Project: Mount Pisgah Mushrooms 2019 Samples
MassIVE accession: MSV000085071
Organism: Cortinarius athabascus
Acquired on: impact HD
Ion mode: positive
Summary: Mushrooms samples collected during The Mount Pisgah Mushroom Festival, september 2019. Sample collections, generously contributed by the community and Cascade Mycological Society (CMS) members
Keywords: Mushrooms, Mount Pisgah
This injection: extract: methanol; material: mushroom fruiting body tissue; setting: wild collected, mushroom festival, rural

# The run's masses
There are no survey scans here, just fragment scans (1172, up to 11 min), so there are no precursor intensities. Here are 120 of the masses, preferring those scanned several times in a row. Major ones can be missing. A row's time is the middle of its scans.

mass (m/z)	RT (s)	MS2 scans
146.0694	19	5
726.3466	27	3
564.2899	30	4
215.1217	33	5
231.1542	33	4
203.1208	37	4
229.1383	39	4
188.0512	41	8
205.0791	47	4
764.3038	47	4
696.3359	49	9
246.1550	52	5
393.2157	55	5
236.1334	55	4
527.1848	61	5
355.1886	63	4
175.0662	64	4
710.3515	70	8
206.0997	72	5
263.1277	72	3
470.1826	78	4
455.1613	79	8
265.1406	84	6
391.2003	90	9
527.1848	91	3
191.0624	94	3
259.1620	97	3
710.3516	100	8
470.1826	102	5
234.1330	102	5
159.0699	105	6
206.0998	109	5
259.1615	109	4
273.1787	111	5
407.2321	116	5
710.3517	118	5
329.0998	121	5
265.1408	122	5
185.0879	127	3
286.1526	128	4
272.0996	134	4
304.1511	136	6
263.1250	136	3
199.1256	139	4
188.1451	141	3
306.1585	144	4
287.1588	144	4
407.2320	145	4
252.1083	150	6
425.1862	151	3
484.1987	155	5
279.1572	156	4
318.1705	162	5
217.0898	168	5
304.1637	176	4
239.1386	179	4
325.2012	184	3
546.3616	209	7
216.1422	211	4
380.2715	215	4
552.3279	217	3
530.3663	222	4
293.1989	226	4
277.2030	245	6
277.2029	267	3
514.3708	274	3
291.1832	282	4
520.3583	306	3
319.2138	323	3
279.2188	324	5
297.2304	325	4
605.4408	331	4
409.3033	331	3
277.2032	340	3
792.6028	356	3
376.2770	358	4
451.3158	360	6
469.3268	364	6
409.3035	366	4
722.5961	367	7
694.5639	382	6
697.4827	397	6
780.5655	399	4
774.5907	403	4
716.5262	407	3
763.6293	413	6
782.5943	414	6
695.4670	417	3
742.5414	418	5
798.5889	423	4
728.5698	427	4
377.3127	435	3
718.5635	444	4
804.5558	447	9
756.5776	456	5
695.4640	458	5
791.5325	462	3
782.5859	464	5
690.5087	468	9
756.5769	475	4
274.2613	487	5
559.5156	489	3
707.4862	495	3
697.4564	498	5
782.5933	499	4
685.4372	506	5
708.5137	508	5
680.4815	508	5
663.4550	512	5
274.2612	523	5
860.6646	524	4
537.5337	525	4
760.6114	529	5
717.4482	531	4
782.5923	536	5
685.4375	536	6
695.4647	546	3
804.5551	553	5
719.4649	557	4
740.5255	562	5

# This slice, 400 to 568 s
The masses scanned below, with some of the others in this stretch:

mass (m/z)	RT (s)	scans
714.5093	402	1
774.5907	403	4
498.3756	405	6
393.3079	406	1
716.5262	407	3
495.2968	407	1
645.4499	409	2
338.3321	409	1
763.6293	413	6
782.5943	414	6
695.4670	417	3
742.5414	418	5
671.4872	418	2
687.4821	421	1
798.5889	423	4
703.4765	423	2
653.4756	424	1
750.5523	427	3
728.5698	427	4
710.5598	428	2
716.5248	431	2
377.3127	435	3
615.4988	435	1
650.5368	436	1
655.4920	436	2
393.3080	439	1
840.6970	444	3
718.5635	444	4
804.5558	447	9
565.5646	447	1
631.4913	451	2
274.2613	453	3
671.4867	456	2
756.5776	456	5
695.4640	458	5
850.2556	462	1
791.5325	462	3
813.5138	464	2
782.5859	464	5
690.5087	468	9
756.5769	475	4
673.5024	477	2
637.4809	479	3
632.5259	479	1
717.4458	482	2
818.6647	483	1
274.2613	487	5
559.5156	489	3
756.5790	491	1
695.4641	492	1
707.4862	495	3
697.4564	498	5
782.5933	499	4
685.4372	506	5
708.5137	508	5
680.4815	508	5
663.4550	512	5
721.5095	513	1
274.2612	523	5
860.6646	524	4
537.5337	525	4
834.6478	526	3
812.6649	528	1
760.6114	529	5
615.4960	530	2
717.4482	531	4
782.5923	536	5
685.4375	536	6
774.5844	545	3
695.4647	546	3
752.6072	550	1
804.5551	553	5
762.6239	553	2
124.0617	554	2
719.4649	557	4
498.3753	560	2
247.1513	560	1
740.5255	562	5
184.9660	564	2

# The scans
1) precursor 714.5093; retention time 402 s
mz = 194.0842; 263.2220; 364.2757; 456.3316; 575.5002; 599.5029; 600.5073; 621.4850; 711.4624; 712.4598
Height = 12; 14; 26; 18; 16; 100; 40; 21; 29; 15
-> Likely formula C39H72NO8P ([M+H]+, ion C39H73NO8P+). (p = 0.72).
Annotated peaks: 263.2220 C14H31O4+; 575.5002 C37H67O4+ (loss of C2H6NO4P); 621.4850 C34H70O7P+ (loss of C5H3NO)

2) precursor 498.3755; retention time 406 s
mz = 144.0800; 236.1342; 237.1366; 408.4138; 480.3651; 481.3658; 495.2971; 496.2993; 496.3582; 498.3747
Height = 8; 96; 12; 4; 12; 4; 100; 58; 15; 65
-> Neutral losses: H2O to 480.3651. Small ions: 144.0800 C10H10N+. No formula scored well. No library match.

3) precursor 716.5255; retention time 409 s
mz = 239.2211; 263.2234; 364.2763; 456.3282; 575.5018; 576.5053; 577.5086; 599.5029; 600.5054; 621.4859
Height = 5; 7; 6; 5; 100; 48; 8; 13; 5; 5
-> phosphatidylethanolamine; PE 34:2; C39H74NO8P; [M+H]+. Sum composition; the individual chains are not resolved.
Annotated peaks: 575.5018 C37H67O4+ (loss of C2H8NO4P); 621.4859 C34H70O7P+ (loss of C5H5NO)

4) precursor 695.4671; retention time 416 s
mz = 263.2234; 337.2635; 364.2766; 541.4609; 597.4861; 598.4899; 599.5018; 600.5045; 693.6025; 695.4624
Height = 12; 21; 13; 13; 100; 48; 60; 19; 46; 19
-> Ion formula probably C39H68O8P+. (p = 0.60).
Annotated peaks: 364.2766 C26H36O+•; 541.4609 C36H61O3+ (loss of C3H7O5P); 597.4861 C39H65O4+ (loss of H3PO4); 599.5018 C39H67O4+ (loss of HO4P); 695.4624 precursor

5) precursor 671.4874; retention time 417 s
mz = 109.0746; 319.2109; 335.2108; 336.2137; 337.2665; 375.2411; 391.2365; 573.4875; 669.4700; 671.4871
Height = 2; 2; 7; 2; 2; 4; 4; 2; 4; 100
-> No formula scored well. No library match.

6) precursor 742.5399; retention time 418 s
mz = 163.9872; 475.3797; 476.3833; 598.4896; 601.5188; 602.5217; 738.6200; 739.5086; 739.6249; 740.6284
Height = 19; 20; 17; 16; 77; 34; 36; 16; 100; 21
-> Level 3: PE 36:3 | C41H76NO8P | [M+H]+. Sum composition; the individual chains are not resolved.
Annotated peaks: 475.3797 C30H51O4+; 601.5188 C39H69O4+ (loss of C2H8NO4P)

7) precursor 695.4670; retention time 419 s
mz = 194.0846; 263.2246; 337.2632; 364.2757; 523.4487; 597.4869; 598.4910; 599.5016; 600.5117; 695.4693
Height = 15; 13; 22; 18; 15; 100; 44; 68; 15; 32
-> Probably PA 36:5, C39H67O8P, as [M+H]+. This scan alone may not settle the call. (p = 0.70).
Annotated peaks: 597.4869 C39H65O4+ (loss of H3PO4); 599.5016 C39H67O4+ (loss of HO4P); 600.5117 C39H68O4+•; 695.4693 precursor

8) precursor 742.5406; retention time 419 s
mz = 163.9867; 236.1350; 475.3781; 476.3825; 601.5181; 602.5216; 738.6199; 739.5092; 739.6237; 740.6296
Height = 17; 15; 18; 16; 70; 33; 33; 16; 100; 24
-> phosphatidylethanolamine; PE 36:3; C41H76NO8P; [M+H]+.
Annotated peaks: 475.3781 C30H51O4+; 601.5181 C39H69O4+ (loss of C2H8NO4P)

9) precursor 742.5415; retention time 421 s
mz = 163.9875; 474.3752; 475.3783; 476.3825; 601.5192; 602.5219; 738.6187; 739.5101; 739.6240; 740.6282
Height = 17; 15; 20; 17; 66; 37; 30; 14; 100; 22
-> Lipid: PE 36:3 (C41H76NO8P, [M+H]+).
Annotated peaks: 475.3783 C30H51O4+; 601.5192 C39H69O4+ (loss of C2H8NO4P)

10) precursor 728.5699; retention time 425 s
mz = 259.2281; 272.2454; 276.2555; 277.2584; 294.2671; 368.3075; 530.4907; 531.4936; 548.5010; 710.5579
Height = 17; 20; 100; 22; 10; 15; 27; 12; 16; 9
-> Ion formula probably C41H78NO9+. This scan alone may not settle the call.

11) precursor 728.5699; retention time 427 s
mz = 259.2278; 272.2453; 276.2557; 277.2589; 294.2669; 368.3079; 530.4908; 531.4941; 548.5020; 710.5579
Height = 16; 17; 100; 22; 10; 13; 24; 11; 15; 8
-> Ion formula probably C41H78NO9+. This scan alone may not settle the call.

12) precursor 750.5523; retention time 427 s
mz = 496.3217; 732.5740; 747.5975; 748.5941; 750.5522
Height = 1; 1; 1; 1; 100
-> Ion formula probably C43H76NO9+. This scan alone may not settle the call.

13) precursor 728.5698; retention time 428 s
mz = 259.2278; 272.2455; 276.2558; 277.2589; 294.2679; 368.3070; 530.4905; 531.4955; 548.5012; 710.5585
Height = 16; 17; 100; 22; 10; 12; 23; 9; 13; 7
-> Ion formula probably C41H78NO9+. This scan alone may not settle the call.

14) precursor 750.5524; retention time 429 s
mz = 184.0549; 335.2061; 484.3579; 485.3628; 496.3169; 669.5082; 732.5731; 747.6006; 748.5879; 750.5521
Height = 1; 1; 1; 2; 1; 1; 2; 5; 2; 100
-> Ion formula probably C43H76NO9+. This scan alone may not settle the call.

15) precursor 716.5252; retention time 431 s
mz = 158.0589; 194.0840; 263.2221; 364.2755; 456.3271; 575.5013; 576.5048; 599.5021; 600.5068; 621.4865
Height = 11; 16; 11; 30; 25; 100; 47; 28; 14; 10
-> [M+H]+ of PE 34:2, C39H74NO8P (rule-based lipid annotation).
Annotated peaks: 263.2221 C14H31O4+; 575.5013 C37H67O4+ (loss of C2H8NO4P); 621.4865 C34H70O7P+ (loss of C5H5NO)

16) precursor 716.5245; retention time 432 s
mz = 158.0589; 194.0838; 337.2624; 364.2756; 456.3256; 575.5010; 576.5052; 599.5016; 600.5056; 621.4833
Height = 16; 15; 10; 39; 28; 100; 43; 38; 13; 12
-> PE 34:2, C39H74NO8P, [M+H]+; phosphatidylethanolamine by its class-specific fragments.
Annotated peaks: 337.2624 C20H35NO3+•; 456.3256 C25H47NO4P+; 575.5010 C37H67O4+ (loss of C2H8NO4P); 621.4833 C34H70O7P+ (loss of C5H5NO)

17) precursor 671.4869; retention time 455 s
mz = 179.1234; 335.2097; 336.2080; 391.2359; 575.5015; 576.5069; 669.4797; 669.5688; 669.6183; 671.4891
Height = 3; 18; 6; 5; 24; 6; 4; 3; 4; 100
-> Ion formula probably C39H68NaO7+. This spectrum alone may not be enough to confirm it.

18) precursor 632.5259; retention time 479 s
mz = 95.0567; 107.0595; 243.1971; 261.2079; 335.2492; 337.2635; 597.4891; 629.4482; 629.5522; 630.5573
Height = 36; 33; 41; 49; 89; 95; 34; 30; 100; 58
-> Neutral losses: H2O + NH3 to 597.4891. Small ions: 107.0595 C6H7N2+. No formula scored well. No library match.

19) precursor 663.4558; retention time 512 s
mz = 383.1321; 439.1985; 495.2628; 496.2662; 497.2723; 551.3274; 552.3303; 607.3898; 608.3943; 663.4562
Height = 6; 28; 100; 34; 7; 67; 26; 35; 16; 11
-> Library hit: Tris(2,4-di-tert-butylphenyl)phosphate; C42H63O4P; [M+H]+; CC(C)(C)c1ccc(OP(=O)(Oc2ccc(C(C)(C)C)cc2C(C)(C)C)Oc2ccc(C(C)(C)C)cc2C(C)(C)C)c(C(C)(C)C)c1.
Annotated peaks: 551.3274 C34H48O4P+ (loss of C8H16); 607.3898 C38H56O4P+ (loss of C4H8); 663.4562 precursor

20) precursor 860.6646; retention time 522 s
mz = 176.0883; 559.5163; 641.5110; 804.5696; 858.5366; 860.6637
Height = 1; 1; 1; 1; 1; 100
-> Ion formula probably C49H91NNaO9+. This ion alone may not settle the call.

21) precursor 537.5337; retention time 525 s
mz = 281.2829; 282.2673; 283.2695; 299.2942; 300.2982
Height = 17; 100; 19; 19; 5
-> Candidate ion formulas, none certain: C34H69N2O2+, score 0.11. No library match.

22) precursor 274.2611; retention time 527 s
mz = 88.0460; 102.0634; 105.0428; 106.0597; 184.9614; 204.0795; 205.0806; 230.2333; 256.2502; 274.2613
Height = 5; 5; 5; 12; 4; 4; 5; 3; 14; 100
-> Neutral losses: H2O to 256.2502. No formula scored well. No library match.

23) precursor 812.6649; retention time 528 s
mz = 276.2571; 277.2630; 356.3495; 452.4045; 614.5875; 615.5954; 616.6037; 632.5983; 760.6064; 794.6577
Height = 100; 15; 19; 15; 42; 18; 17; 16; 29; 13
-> Ion formula probably C47H90NO9+.

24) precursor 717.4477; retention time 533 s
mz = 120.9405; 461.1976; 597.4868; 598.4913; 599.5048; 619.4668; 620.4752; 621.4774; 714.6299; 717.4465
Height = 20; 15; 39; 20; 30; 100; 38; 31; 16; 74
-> Likely formula C39H67O8P ([M+Na]+, ion C39H67NaO8P+). (p = 0.84). Likely class: Glycerophospholipids.
Annotated peaks: 597.4868 C37H66NaO4+ (loss of C2HO4P); 598.4913 C37H67NaO4+•; 619.4668 C39H64NaO4+ (loss of H3PO4); 620.4752 C39H65NaO4+•; 717.4465 precursor

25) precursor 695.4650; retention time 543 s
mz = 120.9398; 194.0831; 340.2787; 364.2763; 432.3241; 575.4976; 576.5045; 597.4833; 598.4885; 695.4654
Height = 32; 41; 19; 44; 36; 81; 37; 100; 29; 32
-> Lipid PA 34:2 (C37H69O8P, [M+Na]+); chains and positions are not fixed. (p = 0.90).
Annotated peaks: 364.2763 C26H36O+•; 432.3241 C27H44O4+•; 597.4833 C37H66NaO4+ (loss of H3PO4); 695.4654 precursor

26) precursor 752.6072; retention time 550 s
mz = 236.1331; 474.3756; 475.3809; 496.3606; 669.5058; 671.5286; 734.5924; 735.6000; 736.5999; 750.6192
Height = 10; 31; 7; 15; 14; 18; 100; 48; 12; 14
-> Ion formula probably C44H82NO8+. This spectrum alone may not be enough to confirm it. (p = 0.54).
Annotated peaks: 496.3606 C28H50NO6+; 734.5924 C44H80NO7+ (loss of H2O); 735.6000 C44H81NO7+•

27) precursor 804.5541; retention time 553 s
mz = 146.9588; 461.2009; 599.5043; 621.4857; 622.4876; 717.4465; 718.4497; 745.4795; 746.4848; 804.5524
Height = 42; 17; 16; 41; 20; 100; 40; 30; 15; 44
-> Tentatively the lipid PC 36:4 (C44H80NO8P, [M+Na]+). (p = 0.67).
Annotated peaks: 599.5043 C39H67O4+; 717.4465 C39H67NaO8P+ (loss of C5H13N); 745.4795 C41H71NaO8P+ (loss of C3H9N); 804.5524 precursor

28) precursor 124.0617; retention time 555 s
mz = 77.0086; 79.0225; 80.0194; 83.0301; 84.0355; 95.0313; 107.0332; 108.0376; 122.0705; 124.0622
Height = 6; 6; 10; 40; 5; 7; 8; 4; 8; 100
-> Small ions: 107.0332 C3H7O4+. No formula scored well. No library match.

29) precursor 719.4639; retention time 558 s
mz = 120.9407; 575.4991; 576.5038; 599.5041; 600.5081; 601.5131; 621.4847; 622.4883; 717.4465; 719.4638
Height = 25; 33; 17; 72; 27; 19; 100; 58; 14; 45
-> Ion formula probably C39H69NaO8P+. (p = 0.51).
Annotated peaks: 599.5041 C37H68NaO4+ (loss of C2HO4P); 621.4847 C39H66NaO4+ (loss of H3PO4); 719.4638 precursor

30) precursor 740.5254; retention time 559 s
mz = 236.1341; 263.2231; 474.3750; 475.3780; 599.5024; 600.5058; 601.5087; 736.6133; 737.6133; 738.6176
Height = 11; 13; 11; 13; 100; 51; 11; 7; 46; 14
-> Level 3: PE 36:4 | C41H74NO8P | [M+H]+.
Annotated peaks: 263.2231 C14H31O4+; 475.3780 C30H51O4+; 599.5024 C39H67O4+ (loss of C2H8NO4P)

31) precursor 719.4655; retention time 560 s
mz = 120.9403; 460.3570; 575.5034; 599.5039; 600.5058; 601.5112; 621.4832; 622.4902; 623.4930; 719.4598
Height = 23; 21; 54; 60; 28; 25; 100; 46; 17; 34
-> Ion formula probably C39H69NaO8P+. (p = 0.51).
Annotated peaks: 460.3570 C29H48O4+•; 599.5039 C37H68NaO4+ (loss of C2HO4P); 621.4832 C39H66NaO4+ (loss of H3PO4); 622.4902 C39H67NaO4+•; 719.4598 precursor

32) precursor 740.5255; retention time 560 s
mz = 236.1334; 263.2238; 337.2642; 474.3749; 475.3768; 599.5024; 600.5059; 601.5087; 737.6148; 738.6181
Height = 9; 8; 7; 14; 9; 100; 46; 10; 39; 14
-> Level 3: PE 36:4 | C41H74NO8P | [M+H]+.
Annotated peaks: 475.3768 C30H51O4+; 599.5024 C39H67O4+ (loss of C2H8NO4P)

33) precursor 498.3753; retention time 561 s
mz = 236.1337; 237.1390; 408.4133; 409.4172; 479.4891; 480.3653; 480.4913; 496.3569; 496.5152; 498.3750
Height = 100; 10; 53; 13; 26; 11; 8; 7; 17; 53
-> Neutral losses: H2O to 480.3653. No formula scored well. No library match.

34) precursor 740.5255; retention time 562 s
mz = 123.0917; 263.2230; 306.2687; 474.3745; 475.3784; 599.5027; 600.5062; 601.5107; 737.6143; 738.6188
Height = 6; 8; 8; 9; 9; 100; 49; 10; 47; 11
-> Level 3: PE 36:4 | C41H74NO8P | [M+H]+.
Annotated peaks: 263.2230 C14H31O4+; 475.3784 C30H51O4+; 599.5027 C39H67O4+ (loss of C2H8NO4P)

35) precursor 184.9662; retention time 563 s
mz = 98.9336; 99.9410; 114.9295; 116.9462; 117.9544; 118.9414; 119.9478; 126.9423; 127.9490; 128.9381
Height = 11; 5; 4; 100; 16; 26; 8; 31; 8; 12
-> Reads as inorganic or metal-containing ion. (p = 0.80)

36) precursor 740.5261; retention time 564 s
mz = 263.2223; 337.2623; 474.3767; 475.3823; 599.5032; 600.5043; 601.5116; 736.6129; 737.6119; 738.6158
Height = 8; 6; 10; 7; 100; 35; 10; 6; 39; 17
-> phosphatidylethanolamine; PE 36:4; C41H74NO8P; [M+H]+. Only the total of carbons and double bonds is known.
Annotated peaks: 263.2223 C14H31O4+; 599.5032 C39H67O4+ (loss of C2H8NO4P)

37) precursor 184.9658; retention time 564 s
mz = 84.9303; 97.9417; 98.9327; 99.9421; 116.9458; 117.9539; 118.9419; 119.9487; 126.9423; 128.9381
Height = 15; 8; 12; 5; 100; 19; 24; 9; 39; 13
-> Reads as inorganic or metal-containing ion. (p = 0.80)

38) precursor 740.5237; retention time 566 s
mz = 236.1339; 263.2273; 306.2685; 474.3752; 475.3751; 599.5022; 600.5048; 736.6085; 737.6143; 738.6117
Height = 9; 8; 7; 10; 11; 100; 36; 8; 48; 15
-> Fragments are those of a phosphatidylethanolamine. Mass fits PE 36:4, C41H74NO8P, as [M+H]+.
Annotated peaks: 599.5022 C39H67O4+ (loss of C2H8NO4P)

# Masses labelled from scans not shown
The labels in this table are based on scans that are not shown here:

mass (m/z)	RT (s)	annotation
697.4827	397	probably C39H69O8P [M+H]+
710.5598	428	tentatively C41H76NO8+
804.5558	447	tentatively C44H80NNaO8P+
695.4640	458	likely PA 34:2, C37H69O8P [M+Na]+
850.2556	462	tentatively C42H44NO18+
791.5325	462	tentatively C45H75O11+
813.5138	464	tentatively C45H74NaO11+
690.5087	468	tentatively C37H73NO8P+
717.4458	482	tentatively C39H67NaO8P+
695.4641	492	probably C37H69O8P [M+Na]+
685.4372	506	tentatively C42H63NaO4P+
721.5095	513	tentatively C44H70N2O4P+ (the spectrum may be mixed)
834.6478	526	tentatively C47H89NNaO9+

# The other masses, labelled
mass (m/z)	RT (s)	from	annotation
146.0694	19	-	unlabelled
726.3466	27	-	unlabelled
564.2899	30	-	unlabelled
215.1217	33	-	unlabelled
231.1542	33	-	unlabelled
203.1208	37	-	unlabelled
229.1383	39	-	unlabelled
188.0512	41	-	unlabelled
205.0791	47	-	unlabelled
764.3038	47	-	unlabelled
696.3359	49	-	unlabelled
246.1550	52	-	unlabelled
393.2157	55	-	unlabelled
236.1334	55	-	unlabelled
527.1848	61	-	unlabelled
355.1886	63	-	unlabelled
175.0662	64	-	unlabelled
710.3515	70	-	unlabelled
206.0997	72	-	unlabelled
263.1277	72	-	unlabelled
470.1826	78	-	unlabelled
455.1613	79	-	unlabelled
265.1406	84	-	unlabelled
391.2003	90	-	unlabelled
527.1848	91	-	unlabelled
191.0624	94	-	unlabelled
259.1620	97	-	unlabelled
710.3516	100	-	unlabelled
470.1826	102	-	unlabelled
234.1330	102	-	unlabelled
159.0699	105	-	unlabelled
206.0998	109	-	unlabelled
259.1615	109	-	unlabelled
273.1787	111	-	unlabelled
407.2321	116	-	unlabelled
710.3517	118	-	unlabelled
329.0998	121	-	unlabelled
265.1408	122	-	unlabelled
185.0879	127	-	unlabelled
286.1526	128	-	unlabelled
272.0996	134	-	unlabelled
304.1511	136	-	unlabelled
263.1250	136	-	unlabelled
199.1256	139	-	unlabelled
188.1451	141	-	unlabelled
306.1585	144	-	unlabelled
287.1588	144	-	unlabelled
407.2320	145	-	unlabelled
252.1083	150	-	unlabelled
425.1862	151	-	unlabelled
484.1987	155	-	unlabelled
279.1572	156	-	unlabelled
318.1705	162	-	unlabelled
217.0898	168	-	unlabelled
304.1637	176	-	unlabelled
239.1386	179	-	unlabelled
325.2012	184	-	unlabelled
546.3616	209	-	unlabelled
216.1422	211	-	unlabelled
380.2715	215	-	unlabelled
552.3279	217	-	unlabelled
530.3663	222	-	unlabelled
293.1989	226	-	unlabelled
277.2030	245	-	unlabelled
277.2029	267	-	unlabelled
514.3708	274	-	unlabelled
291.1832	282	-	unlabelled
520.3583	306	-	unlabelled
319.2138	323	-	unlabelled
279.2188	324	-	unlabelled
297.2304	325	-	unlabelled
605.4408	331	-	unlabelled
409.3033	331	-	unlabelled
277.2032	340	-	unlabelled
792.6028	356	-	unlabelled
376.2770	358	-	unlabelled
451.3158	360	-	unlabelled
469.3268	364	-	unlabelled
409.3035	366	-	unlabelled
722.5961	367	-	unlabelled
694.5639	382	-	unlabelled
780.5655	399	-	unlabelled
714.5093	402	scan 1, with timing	probably [M+NH4]+ of the molecule that gives 697.4827 (C39H69O8P)
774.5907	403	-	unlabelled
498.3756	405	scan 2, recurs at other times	unlabelled (perhaps background, or a peak's tail)
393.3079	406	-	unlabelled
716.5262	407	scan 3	PE 34:2, C39H74NO8P [M+H]+
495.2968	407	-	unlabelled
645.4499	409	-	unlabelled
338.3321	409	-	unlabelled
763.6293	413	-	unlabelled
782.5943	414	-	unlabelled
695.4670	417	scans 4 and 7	likely PA 36:5, C39H67O8P [M+H]+
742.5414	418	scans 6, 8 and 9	PE 36:3, C41H76NO8P [M+H]+
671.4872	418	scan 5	unlabelled
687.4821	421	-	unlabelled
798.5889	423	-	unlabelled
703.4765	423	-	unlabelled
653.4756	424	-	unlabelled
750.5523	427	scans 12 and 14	tentatively C43H76NO9+
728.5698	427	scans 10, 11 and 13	tentatively C41H78NO9+
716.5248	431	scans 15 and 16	PE 34:2, C39H74NO8P [M+H]+
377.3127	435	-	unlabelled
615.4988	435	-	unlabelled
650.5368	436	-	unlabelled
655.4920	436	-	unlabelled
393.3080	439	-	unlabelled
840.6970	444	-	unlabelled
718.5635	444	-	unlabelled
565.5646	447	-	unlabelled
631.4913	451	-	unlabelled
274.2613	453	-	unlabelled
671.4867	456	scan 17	tentatively C39H68NaO7+
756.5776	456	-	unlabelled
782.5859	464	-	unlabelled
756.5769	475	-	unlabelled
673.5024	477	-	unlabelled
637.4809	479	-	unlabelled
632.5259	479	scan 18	unlabelled
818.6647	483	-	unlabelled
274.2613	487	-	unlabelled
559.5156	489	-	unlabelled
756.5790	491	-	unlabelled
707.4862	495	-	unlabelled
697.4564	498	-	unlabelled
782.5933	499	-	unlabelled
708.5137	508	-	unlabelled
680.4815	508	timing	probably [M+NH4]+ of the molecule that gives 663.4550 (putatively Tris(2,4-di-tert-butylphenyl)phosphate), usually a lab contaminant
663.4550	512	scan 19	putatively Tris(2,4-di-tert-butylphenyl)phosphate, C42H63O4P [M+H]+, usually a lab contaminant
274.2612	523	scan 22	unlabelled
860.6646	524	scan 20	tentatively C49H91NNaO9+
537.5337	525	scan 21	unlabelled
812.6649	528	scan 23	tentatively C47H90NO9+
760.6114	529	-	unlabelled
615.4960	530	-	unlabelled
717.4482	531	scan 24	probably C39H67O8P [M+Na]+
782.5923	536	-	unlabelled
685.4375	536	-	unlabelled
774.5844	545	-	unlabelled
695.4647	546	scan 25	PA 34:2, C37H69O8P [M+Na]+
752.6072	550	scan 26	tentatively C44H82NO8+
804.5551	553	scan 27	tentatively PC 36:4, C44H80NO8P [M+Na]+
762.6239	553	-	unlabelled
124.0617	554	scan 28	unlabelled
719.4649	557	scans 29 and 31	tentatively C39H69NaO8P+
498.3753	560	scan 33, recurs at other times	unlabelled (perhaps background, or a peak's tail)
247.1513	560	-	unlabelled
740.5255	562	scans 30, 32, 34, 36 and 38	PE 36:4, C41H74NO8P [M+H]+
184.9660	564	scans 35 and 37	probably an inorganic or metal-containing ion

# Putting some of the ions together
- At 397 s, 2 masses probably come from one molecule, C39H69O8P: 697.4827 [M+H]+ and 714.5093 [M+NH4]+.
- At 512 s, 2 masses probably come from one molecule, putatively Tris(2,4-di-tert-butylphenyl)phosphate (C42H63O4P), usually a lab contaminant: 663.4550 [M+H]+ and 680.4815 [M+NH4]+.